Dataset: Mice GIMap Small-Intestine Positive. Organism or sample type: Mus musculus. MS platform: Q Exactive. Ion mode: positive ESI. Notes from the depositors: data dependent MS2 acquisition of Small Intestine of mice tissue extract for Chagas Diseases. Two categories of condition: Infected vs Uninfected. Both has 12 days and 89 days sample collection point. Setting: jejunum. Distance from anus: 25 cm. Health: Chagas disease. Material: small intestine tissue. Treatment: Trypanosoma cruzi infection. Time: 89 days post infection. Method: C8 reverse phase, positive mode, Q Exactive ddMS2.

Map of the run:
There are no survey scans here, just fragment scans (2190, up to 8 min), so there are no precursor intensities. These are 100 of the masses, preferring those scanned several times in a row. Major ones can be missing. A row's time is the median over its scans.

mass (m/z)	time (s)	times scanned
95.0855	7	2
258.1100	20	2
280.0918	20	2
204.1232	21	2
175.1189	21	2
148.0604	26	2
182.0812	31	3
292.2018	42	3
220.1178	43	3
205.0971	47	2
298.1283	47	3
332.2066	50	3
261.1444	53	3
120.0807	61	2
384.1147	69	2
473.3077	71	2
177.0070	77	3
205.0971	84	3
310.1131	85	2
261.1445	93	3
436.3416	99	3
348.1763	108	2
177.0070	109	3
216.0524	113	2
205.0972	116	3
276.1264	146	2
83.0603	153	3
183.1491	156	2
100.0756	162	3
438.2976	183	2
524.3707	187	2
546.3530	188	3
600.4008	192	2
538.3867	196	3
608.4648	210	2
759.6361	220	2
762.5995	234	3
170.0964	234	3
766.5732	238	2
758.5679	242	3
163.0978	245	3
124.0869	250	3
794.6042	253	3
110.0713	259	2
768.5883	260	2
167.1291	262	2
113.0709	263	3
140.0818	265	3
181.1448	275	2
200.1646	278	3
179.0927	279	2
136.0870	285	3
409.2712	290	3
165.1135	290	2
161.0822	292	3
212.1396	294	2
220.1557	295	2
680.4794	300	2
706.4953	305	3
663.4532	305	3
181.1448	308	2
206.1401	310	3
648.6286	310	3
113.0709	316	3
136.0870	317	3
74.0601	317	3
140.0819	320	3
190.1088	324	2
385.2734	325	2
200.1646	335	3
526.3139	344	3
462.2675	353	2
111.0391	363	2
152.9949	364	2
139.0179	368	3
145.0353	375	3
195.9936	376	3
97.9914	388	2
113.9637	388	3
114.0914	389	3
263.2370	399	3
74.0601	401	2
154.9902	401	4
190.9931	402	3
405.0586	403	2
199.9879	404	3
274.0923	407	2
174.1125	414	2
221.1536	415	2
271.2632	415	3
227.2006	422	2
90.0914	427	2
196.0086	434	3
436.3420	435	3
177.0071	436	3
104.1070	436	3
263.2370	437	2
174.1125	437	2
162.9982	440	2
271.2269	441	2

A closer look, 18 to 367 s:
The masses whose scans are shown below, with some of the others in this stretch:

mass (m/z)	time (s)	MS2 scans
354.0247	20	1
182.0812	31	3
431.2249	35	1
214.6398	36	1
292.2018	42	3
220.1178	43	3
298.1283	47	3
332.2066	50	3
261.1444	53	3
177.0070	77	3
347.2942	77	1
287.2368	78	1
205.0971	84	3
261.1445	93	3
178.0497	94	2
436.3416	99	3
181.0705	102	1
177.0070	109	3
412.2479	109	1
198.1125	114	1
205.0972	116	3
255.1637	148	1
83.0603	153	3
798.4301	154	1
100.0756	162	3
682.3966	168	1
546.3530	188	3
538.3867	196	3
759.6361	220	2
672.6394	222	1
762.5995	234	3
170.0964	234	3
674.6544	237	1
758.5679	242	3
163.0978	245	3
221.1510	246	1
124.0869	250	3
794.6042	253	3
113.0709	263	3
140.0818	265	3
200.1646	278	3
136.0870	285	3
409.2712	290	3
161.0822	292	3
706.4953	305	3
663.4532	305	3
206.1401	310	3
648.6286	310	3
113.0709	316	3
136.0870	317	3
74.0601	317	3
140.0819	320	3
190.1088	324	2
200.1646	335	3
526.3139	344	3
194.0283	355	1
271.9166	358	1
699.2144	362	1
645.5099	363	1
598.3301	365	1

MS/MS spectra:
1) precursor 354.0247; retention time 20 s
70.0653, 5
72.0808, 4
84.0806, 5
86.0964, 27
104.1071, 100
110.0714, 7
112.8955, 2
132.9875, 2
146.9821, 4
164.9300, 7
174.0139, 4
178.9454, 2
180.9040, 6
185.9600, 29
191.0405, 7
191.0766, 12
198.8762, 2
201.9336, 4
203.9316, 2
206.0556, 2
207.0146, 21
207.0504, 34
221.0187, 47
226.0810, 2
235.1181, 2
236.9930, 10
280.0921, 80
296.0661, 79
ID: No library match. Formula: undetermined. By mass alone: 110.0714 C5H8N3+, 104.1071 C5H14NO+, 86.0964 C5H12N+, 70.0653 C4H8N+. Commonly read as 104.1071 (choline), 86.0964 (leucine or isoleucine immonium), though other structures fit.

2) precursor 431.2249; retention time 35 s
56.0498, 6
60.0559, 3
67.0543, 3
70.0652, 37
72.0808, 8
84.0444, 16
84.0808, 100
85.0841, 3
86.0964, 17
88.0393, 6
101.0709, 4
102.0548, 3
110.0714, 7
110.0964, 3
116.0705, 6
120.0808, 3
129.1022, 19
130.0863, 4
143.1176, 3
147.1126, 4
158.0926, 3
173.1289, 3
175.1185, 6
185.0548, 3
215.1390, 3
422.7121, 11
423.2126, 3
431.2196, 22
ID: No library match. Ranked ion formulas (unconfirmed): C17H31N6O7+, score 0.10. By mass alone: 129.1022 C6H13N2O+, 116.0705 C5H10NO2+, 110.0714 C5H8N3+, 88.0393 C3H6NO2+, 86.0964 C5H12N+, 84.0808 C5H10N+, 84.0444 C4H6NO+, 72.0808 C4H10N+, 70.0652 C4H8N+, 56.0498 C3H6N+. Commonly read as 86.0964 (leucine or isoleucine immonium), 84.0808 (lysine or pipecolate immonium), 84.0444 (glutamate or glutamine fragment), though other structures fit.

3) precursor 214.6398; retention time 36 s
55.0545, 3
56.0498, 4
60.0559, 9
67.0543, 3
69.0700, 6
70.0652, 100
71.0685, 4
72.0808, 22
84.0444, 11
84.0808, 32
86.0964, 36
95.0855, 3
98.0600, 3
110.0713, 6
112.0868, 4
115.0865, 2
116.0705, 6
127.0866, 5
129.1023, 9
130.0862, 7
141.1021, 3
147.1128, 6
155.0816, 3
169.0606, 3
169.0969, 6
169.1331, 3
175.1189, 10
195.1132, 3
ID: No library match. Formula: undetermined.

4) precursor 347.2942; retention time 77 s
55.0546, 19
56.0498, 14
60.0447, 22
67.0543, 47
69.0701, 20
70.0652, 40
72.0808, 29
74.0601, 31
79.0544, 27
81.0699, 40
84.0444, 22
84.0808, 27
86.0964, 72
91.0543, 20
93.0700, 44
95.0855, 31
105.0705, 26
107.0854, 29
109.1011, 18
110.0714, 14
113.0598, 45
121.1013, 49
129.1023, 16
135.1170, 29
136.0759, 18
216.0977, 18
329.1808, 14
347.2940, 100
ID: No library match. Formula: undetermined. By mass alone: 136.0759 C8H10NO+, 135.1170 C10H15+, 129.1023 C6H13N2O+, 121.1013 C9H13+, 113.0598 C6H9O2+, 110.0714 C5H8N3+, 109.1011 C8H13+, 107.0854 C8H11+, 95.0855 C7H11+, 93.0700 C7H9+, 91.0543 C7H7+, 86.0964 C5H12N+, 84.0808 C5H10N+, 84.0444 C4H6NO+, 81.0699 C6H9+, 79.0544 C6H7+, 74.0601 C3H8NO+, 72.0808 C4H10N+, 70.0652 C4H8N+, 69.0701 C5H9+, 67.0543 C5H7+, 60.0447 C2H6NO+, 56.0498 C3H6N+, 55.0546 C4H7+. Commonly read as 136.0759 (tyrosine immonium), 110.0714 (histidine immonium), 91.0543 (benzyl or tropylium), though other structures fit.

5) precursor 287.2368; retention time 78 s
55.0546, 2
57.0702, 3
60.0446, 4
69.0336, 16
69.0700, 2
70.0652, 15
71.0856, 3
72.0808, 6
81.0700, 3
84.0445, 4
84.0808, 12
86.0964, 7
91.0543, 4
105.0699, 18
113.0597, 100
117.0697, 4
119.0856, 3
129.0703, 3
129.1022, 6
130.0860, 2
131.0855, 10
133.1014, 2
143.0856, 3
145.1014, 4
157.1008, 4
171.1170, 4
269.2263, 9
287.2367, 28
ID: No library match. Formula: undetermined. By mass alone: 131.0855 C10H11+, 105.0699 C8H9+, 86.0964 C5H12N+, 84.0808 C5H10N+, 72.0808 C4H10N+, 70.0652 C4H8N+, 69.0336 C4H5O+. Commonly read as 70.0652 (proline immonium), though other structures fit.

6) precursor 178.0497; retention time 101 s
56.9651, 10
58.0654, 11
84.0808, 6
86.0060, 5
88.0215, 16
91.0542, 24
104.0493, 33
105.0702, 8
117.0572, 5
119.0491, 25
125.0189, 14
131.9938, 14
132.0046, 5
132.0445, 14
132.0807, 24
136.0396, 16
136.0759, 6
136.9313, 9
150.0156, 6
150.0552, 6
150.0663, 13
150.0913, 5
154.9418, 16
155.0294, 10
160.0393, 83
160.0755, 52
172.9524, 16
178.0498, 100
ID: The ion is C9H8NO3+.

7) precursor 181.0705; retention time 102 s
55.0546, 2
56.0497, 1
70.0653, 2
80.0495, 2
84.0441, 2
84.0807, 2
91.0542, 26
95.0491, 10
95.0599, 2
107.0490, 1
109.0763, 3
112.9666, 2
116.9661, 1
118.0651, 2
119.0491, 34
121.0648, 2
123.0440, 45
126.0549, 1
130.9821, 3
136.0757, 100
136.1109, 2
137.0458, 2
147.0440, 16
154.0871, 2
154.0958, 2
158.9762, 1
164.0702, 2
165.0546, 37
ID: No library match. Formula: undetermined.

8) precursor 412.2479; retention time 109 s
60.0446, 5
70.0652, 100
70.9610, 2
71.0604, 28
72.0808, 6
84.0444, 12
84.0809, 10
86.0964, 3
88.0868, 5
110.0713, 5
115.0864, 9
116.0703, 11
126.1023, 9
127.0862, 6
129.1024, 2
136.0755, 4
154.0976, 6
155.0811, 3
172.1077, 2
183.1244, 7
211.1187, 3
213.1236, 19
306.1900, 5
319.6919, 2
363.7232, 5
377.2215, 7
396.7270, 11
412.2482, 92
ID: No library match. Formula: undetermined. By mass alone: 154.0976 C7H12N3O+, 127.0862 C6H11N2O+, 126.1023 C6H12N3+, 116.0703 C5H10NO2+, 115.0864 C5H11N2O+, 88.0868 C3H10N3+, 84.0809 C5H10N+, 84.0444 C4H6NO+, 72.0808 C4H10N+, 71.0604 C3H7N2+, 70.0652 C4H8N+, 60.0446 C2H6NO+. Commonly read as 70.0652 (proline immonium), though other structures fit.

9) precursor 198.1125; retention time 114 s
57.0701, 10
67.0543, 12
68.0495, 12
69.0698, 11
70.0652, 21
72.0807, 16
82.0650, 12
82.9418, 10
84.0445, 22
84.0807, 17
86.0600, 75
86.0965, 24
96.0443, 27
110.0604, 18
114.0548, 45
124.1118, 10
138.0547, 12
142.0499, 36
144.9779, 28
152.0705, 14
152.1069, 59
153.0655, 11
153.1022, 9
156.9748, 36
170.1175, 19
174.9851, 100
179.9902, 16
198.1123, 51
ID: The ion is C10H16NO3+. Confidence 0.97.
Peaks:
- m/z 57.0701 C4H9+ (C6H7NO3 lost)
- m/z 67.0543 C5H7+ (C5H9NO3 lost)
- m/z 68.0495 C4H6N+ (C6H10O3 lost)
- m/z 69.0698 C5H9+ (C5H7NO3 lost)
- m/z 70.0652 C4H8N+ (C6H8O3 lost)
- m/z 72.0807 C4H10N+ (C6H6O3 lost)
- m/z 82.0650 C5H8N+ (C5H8O3 lost)
- m/z 84.0445 C4H6NO+ (C6H10O2 lost)
- m/z 84.0807 C5H10N+ (C5H6O3 lost)
- m/z 86.0600 C4H8NO+ (C6H8O2 lost)
- m/z 86.0965 C5H12N+ (C5H4O3 lost)
- m/z 96.0443 C5H6NO+ (C5H10O2 lost)
- m/z 110.0604 C6H8NO+ (C4H8O2 lost)
- m/z 114.0548 C5H8NO2+ (C5H8O lost)
- m/z 124.1118 C8H14N+ (C2H2O3 lost)
- m/z 138.0547 C7H8NO2+ (C3H8O lost)
- m/z 142.0499 C6H8NO3+ (C4H8 lost)
- m/z 152.0705 C8H10NO2+ (C2H6O lost)
- m/z 152.1069 C9H14NO+ (CH2O2 lost)
- m/z 170.1175 C9H16NO2+ (CO lost)
- m/z 198.1123 C10H16NO3+ (precursor)

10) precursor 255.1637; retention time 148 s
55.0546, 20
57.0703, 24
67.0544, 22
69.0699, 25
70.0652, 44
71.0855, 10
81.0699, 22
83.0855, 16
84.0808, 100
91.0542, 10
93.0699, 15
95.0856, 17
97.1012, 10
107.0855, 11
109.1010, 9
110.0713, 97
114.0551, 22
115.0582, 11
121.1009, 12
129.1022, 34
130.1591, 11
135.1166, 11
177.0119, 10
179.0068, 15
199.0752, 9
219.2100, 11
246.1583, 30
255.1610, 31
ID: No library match. Ranked ion formulas (unconfirmed): C12H23N4S+, score 0.17. By mass alone: 135.1166 C10H15+, 121.1009 C9H13+, 110.0713 C5H8N3+, 109.1010 C8H13+, 107.0855 C8H11+, 97.1012 C7H13+, 95.0856 C7H11+, 93.0699 C7H9+, 91.0542 C7H7+, 84.0808 C5H10N+, 83.0855 C6H11+, 81.0699 C6H9+, 71.0855 C5H11+, 70.0652 C4H8N+, 69.0699 C5H9+, 67.0544 C5H7+, 57.0703 C4H9+, 55.0546 C4H7+. Commonly read as 110.0713 (histidine immonium), 84.0808 (lysine or pipecolate immonium), 70.0652 (proline immonium), though other structures fit.

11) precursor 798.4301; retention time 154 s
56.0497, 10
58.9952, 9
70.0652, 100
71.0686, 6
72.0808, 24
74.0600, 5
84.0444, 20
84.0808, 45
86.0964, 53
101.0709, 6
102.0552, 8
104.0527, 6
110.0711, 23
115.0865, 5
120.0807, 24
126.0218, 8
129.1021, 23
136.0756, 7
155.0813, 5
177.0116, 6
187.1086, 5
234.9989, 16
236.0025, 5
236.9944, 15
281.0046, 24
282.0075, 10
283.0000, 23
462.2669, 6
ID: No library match. Formula: undetermined. By mass alone: 136.0756 C8H10NO+, 129.1021 C6H13N2O+, 120.0807 C8H10N+, 110.0711 C5H8N3+, 102.0552 C4H8NO2+, 101.0709 C4H9N2O+, 86.0964 C5H12N+, 84.0808 C5H10N+, 84.0444 C4H6NO+, 72.0808 C4H10N+, 70.0652 C4H8N+, 56.0497 C3H6N+. Commonly read as 120.0807 (phenylalanine immonium), 110.0711 (histidine immonium), 86.0964 (leucine or isoleucine immonium), though other structures fit.

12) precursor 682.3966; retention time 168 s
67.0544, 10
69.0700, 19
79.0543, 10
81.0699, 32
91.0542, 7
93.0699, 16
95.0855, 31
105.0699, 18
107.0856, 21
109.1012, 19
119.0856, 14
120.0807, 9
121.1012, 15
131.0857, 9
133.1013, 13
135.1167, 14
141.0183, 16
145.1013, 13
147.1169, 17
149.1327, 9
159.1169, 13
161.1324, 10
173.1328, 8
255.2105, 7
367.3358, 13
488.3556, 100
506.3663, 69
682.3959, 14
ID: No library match. Formula: undetermined. Neutral losses: C6H8O6 to 506.3663. By mass alone: 173.1328 C13H17+, 161.1324 C12H17+, 159.1169 C12H15+, 149.1327 C11H17+, 147.1169 C11H15+, 145.1013 C11H13+, 141.0183 C6H5O4+, 135.1167 C10H15+, 133.1013 C10H13+, 131.0857 C10H11+, 121.1012 C9H13+, 120.0807 C8H10N+, 119.0856 C9H11+, 109.1012 C8H13+, 107.0856 C8H11+, 105.0699 C8H9+, 95.0855 C7H11+, 93.0699 C7H9+, 91.0542 C7H7+, 81.0699 C6H9+, 79.0543 C6H7+, 69.0700 C5H9+, 67.0544 C5H7+.

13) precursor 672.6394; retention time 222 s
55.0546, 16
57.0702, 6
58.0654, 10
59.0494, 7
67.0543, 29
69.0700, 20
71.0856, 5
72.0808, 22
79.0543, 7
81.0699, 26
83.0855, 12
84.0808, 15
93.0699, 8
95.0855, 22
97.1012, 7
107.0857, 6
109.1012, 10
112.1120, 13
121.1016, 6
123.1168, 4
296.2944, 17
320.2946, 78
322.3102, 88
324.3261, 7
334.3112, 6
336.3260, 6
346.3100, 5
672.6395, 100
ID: Best ion formula, uncertain: C43H82N3O2+. Confidence 0.67.
Candidates for C43H81N3O2 [M+H]+, with the chance of each:
- 0.19 CCCCCC=CCC=CCCCCCCCC(=O)NCCCCNCCCNC(=O)CCCCCCCC=CCCCCCCCC (in silico)
- 0.81 something else
Peaks:
- m/z 55.0546 C4H7+
- m/z 57.0702 C4H9+
- m/z 58.0654 C3H8N+
- m/z 59.0494 C3H7O+
- m/z 67.0543 C5H7+
- m/z 69.0700 C5H9+
- m/z 71.0856 C5H11+
- m/z 72.0808 C4H10N+
- m/z 79.0543 C6H7+
- m/z 81.0699 C6H9+
- m/z 83.0855 C6H11+
- m/z 84.0808 C5H10N+
- m/z 93.0699 C7H9+
- m/z 95.0855 C7H11+
- m/z 97.1012 C7H13+
- m/z 107.0857 C8H11+
- m/z 109.1012 C8H13+
- m/z 112.1120 C7H14N+
- m/z 121.1016 C9H13+
- m/z 123.1168 C9H15+
- m/z 296.2944 C19H38NO+
- m/z 320.2946 C21H38NO+
- m/z 322.3102 C21H40NO+
- m/z 324.3261 C21H42NO+
- m/z 334.3112 C22H40NO+
- m/z 336.3260 C22H42NO+
- m/z 346.3100 C23H40NO+
- m/z 672.6395 C43H82N3O2+ (precursor)

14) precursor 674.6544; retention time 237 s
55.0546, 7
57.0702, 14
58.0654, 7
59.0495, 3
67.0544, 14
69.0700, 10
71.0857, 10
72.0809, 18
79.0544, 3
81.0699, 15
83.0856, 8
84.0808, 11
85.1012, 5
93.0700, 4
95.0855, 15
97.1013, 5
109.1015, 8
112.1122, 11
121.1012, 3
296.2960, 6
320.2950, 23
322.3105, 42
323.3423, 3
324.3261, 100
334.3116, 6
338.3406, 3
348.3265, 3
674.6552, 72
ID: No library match. Formula: undetermined. By mass alone: 112.1122 C7H14N+, 109.1015 C8H13+, 97.1013 C7H13+, 95.0855 C7H11+, 85.1012 C6H13+, 84.0808 C5H10N+, 83.0856 C6H11+, 81.0699 C6H9+, 72.0809 C4H10N+, 71.0857 C5H11+, 69.0700 C5H9+, 67.0544 C5H7+, 58.0654 C3H8N+, 57.0702 C4H9+, 55.0546 C4H7+.

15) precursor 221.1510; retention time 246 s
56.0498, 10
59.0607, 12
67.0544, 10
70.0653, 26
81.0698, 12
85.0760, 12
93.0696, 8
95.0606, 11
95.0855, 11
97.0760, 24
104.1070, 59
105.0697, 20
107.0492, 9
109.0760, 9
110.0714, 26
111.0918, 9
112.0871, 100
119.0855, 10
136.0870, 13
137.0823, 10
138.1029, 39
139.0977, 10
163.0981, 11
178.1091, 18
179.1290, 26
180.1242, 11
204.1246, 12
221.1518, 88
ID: Best ion formula, uncertain: C10H17N6+. Confidence 0.69.
Peaks:
- m/z 56.0498 C3H6N+ (C7H11N5 lost)
- m/z 59.0607 C2H7N2+ (C8H10N4 lost)
- m/z 67.0544 C5H7+ (C5H10N6 lost)
- m/z 70.0653 C4H8N+ (C6H9N5 lost)
- m/z 81.0698 C6H9+ (C4H8N6 lost)
- m/z 85.0760 C4H9N2+ (C6H8N4 lost)
- m/z 95.0606 C5H7N2+ (C5H10N4 lost)
- m/z 97.0760 C5H9N2+ (C5H8N4 lost)
- m/z 109.0760 C6H9N2+ (C4H8N4 lost)
- m/z 110.0714 C5H8N3+ (C5H9N3 lost)
- m/z 111.0918 C6H11N2+ (C4H6N4 lost)
- m/z 112.0871 C5H10N3+ (C5H7N3 lost)
- m/z 136.0870 C7H10N3+ (C3H7N3 lost)
- m/z 137.0823 C6H9N4+ (C4H8N2 lost)
- m/z 138.1029 C7H12N3+ (C3H5N3 lost)
- m/z 139.0977 C6H11N4+ (C4H6N2 lost)
- m/z 163.0981 C8H11N4+ (C2H6N2 lost)
- m/z 178.1091 C8H12N5+ (C2H5N lost)
- m/z 179.1290 C9H15N4+ (CH2N2 lost)
- m/z 180.1242 C8H14N5+ (C2H3N lost)
- m/z 204.1246 C10H14N5+ (NH3 lost)
- m/z 221.1518 C10H17N6+ (precursor)

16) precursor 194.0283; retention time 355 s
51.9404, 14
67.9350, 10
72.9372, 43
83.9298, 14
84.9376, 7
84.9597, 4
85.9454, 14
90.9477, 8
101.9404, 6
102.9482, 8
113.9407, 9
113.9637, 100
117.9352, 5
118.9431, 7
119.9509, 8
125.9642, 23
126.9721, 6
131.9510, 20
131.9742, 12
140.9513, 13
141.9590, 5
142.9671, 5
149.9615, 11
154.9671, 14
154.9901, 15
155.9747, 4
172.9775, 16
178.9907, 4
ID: Reads as inorganic or metal-containing ion. Confidence 0.80.

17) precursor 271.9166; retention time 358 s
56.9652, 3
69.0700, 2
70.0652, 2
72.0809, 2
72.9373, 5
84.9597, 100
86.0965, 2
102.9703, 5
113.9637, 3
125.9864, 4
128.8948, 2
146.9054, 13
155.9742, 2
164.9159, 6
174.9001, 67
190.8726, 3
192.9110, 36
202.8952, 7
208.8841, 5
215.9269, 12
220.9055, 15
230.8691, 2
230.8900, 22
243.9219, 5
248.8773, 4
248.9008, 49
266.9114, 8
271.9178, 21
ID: Reads as inorganic or metal-containing ion. Confidence 0.80.

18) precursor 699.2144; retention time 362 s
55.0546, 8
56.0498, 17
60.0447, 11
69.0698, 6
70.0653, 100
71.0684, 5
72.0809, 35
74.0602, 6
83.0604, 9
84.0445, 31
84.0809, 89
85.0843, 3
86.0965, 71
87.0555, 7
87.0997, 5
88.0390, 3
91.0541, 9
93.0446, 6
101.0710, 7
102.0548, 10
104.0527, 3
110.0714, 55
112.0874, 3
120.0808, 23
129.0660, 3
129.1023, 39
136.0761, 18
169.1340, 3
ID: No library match. Ranked ion formulas (unconfirmed): C32H35N4O14+, score 0.16. By mass alone: 136.0761 C8H10NO+, 129.1023 C6H13N2O+, 120.0808 C8H10N+, 110.0714 C5H8N3+, 102.0548 C4H8NO2+, 101.0710 C4H9N2O+, 93.0446 C5H5N2+, 91.0541 C7H7+, 87.0555 C3H7N2O+, 86.0965 C5H12N+, 84.0809 C5H10N+, 84.0445 C4H6NO+, 83.0604 C4H7N2+, 74.0602 C3H8NO+, 72.0809 C4H10N+, 70.0653 C4H8N+, 69.0698 C5H9+, 60.0447 C2H6NO+, 56.0498 C3H6N+, 55.0546 C4H7+. Commonly read as 136.0761 (tyrosine immonium), 120.0808 (phenylalanine immonium), 110.0714 (histidine immonium), though other structures fit.

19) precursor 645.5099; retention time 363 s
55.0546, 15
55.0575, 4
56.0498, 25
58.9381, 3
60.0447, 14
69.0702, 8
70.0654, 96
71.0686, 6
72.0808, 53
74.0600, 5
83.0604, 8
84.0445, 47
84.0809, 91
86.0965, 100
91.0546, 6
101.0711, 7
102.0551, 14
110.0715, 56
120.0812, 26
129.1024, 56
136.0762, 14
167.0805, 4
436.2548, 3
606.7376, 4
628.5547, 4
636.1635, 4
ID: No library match. Formula: undetermined. By mass alone: 136.0762 C8H10NO+, 129.1024 C6H13N2O+, 120.0812 C8H10N+, 110.0715 C5H8N3+, 102.0551 C4H8NO2+, 101.0711 C4H9N2O+, 91.0546 C7H7+, 86.0965 C5H12N+, 84.0809 C5H10N+, 84.0445 C4H6NO+, 83.0604 C4H7N2+, 74.0600 C3H8NO+, 72.0808 C4H10N+, 70.0654 C4H8N+, 69.0702 C5H9+, 60.0447 C2H6NO+, 56.0498 C3H6N+, 55.0546 C4H7+. Commonly read as 120.0812 (phenylalanine immonium), 110.0715 (histidine immonium), 86.0965 (leucine or isoleucine immonium), though other structures fit.

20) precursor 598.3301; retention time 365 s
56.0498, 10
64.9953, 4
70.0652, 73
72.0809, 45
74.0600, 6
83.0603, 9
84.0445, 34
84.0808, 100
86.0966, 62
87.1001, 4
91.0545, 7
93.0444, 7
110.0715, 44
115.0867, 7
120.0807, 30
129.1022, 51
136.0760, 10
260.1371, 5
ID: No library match. Ranked ion formulas (unconfirmed): C33H48N3O5S+, score 0.23. By mass alone: 136.0760 C8H10NO+, 129.1022 C6H13N2O+, 120.0807 C8H10N+, 115.0867 C5H11N2O+, 110.0715 C5H8N3+, 93.0444 C5H5N2+, 91.0545 C7H7+, 86.0966 C5H12N+, 84.0808 C5H10N+, 84.0445 C4H6NO+, 83.0603 C4H7N2+, 74.0600 C3H8NO+, 72.0809 C4H10N+, 70.0652 C4H8N+, 56.0498 C3H6N+. Commonly read as 120.0807 (phenylalanine immonium), 110.0715 (histidine immonium), 86.0966 (leucine or isoleucine immonium), though other structures fit.

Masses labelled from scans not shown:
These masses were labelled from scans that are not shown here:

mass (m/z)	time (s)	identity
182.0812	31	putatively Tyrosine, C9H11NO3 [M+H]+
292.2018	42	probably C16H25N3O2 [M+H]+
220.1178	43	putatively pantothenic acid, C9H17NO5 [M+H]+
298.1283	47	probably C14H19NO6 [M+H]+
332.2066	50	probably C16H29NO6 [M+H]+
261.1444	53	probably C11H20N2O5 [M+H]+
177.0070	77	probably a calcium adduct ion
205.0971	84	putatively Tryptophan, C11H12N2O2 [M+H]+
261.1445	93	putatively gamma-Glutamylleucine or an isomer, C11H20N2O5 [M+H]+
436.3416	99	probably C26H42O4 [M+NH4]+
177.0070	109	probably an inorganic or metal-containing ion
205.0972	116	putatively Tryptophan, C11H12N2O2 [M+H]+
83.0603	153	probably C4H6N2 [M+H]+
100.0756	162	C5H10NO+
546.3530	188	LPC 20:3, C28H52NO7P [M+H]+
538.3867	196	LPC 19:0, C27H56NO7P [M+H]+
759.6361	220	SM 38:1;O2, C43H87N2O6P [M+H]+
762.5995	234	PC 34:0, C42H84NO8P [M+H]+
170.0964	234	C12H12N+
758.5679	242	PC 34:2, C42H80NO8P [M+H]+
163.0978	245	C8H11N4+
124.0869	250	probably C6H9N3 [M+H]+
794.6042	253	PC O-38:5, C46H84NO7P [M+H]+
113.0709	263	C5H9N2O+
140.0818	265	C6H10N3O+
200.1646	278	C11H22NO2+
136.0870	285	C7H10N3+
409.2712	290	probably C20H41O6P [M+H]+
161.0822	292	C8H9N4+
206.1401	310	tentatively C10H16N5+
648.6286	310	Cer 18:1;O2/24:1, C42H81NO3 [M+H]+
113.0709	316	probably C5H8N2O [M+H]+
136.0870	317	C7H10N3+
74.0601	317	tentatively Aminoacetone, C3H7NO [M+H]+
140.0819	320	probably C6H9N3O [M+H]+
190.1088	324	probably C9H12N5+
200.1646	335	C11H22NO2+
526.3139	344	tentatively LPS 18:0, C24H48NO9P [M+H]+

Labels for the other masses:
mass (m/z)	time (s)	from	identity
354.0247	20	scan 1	unlabelled
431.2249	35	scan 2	unlabelled
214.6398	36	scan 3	unlabelled
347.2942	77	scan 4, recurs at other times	unlabelled (perhaps background, or a peak's tail)
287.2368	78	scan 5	unlabelled
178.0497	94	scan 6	probably C9H8NO3+
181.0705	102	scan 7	unlabelled
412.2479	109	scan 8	unlabelled
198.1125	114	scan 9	C10H16NO3+
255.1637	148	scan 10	unlabelled
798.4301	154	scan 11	unlabelled
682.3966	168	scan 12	unlabelled
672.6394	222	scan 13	tentatively C43H82N3O2+
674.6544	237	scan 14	unlabelled
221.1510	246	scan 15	tentatively C10H17N6+
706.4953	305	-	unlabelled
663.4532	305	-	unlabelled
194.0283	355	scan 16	probably an inorganic or metal-containing ion
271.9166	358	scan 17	probably an inorganic or metal-containing ion
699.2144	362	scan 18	unlabelled
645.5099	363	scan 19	unlabelled
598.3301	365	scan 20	unlabelled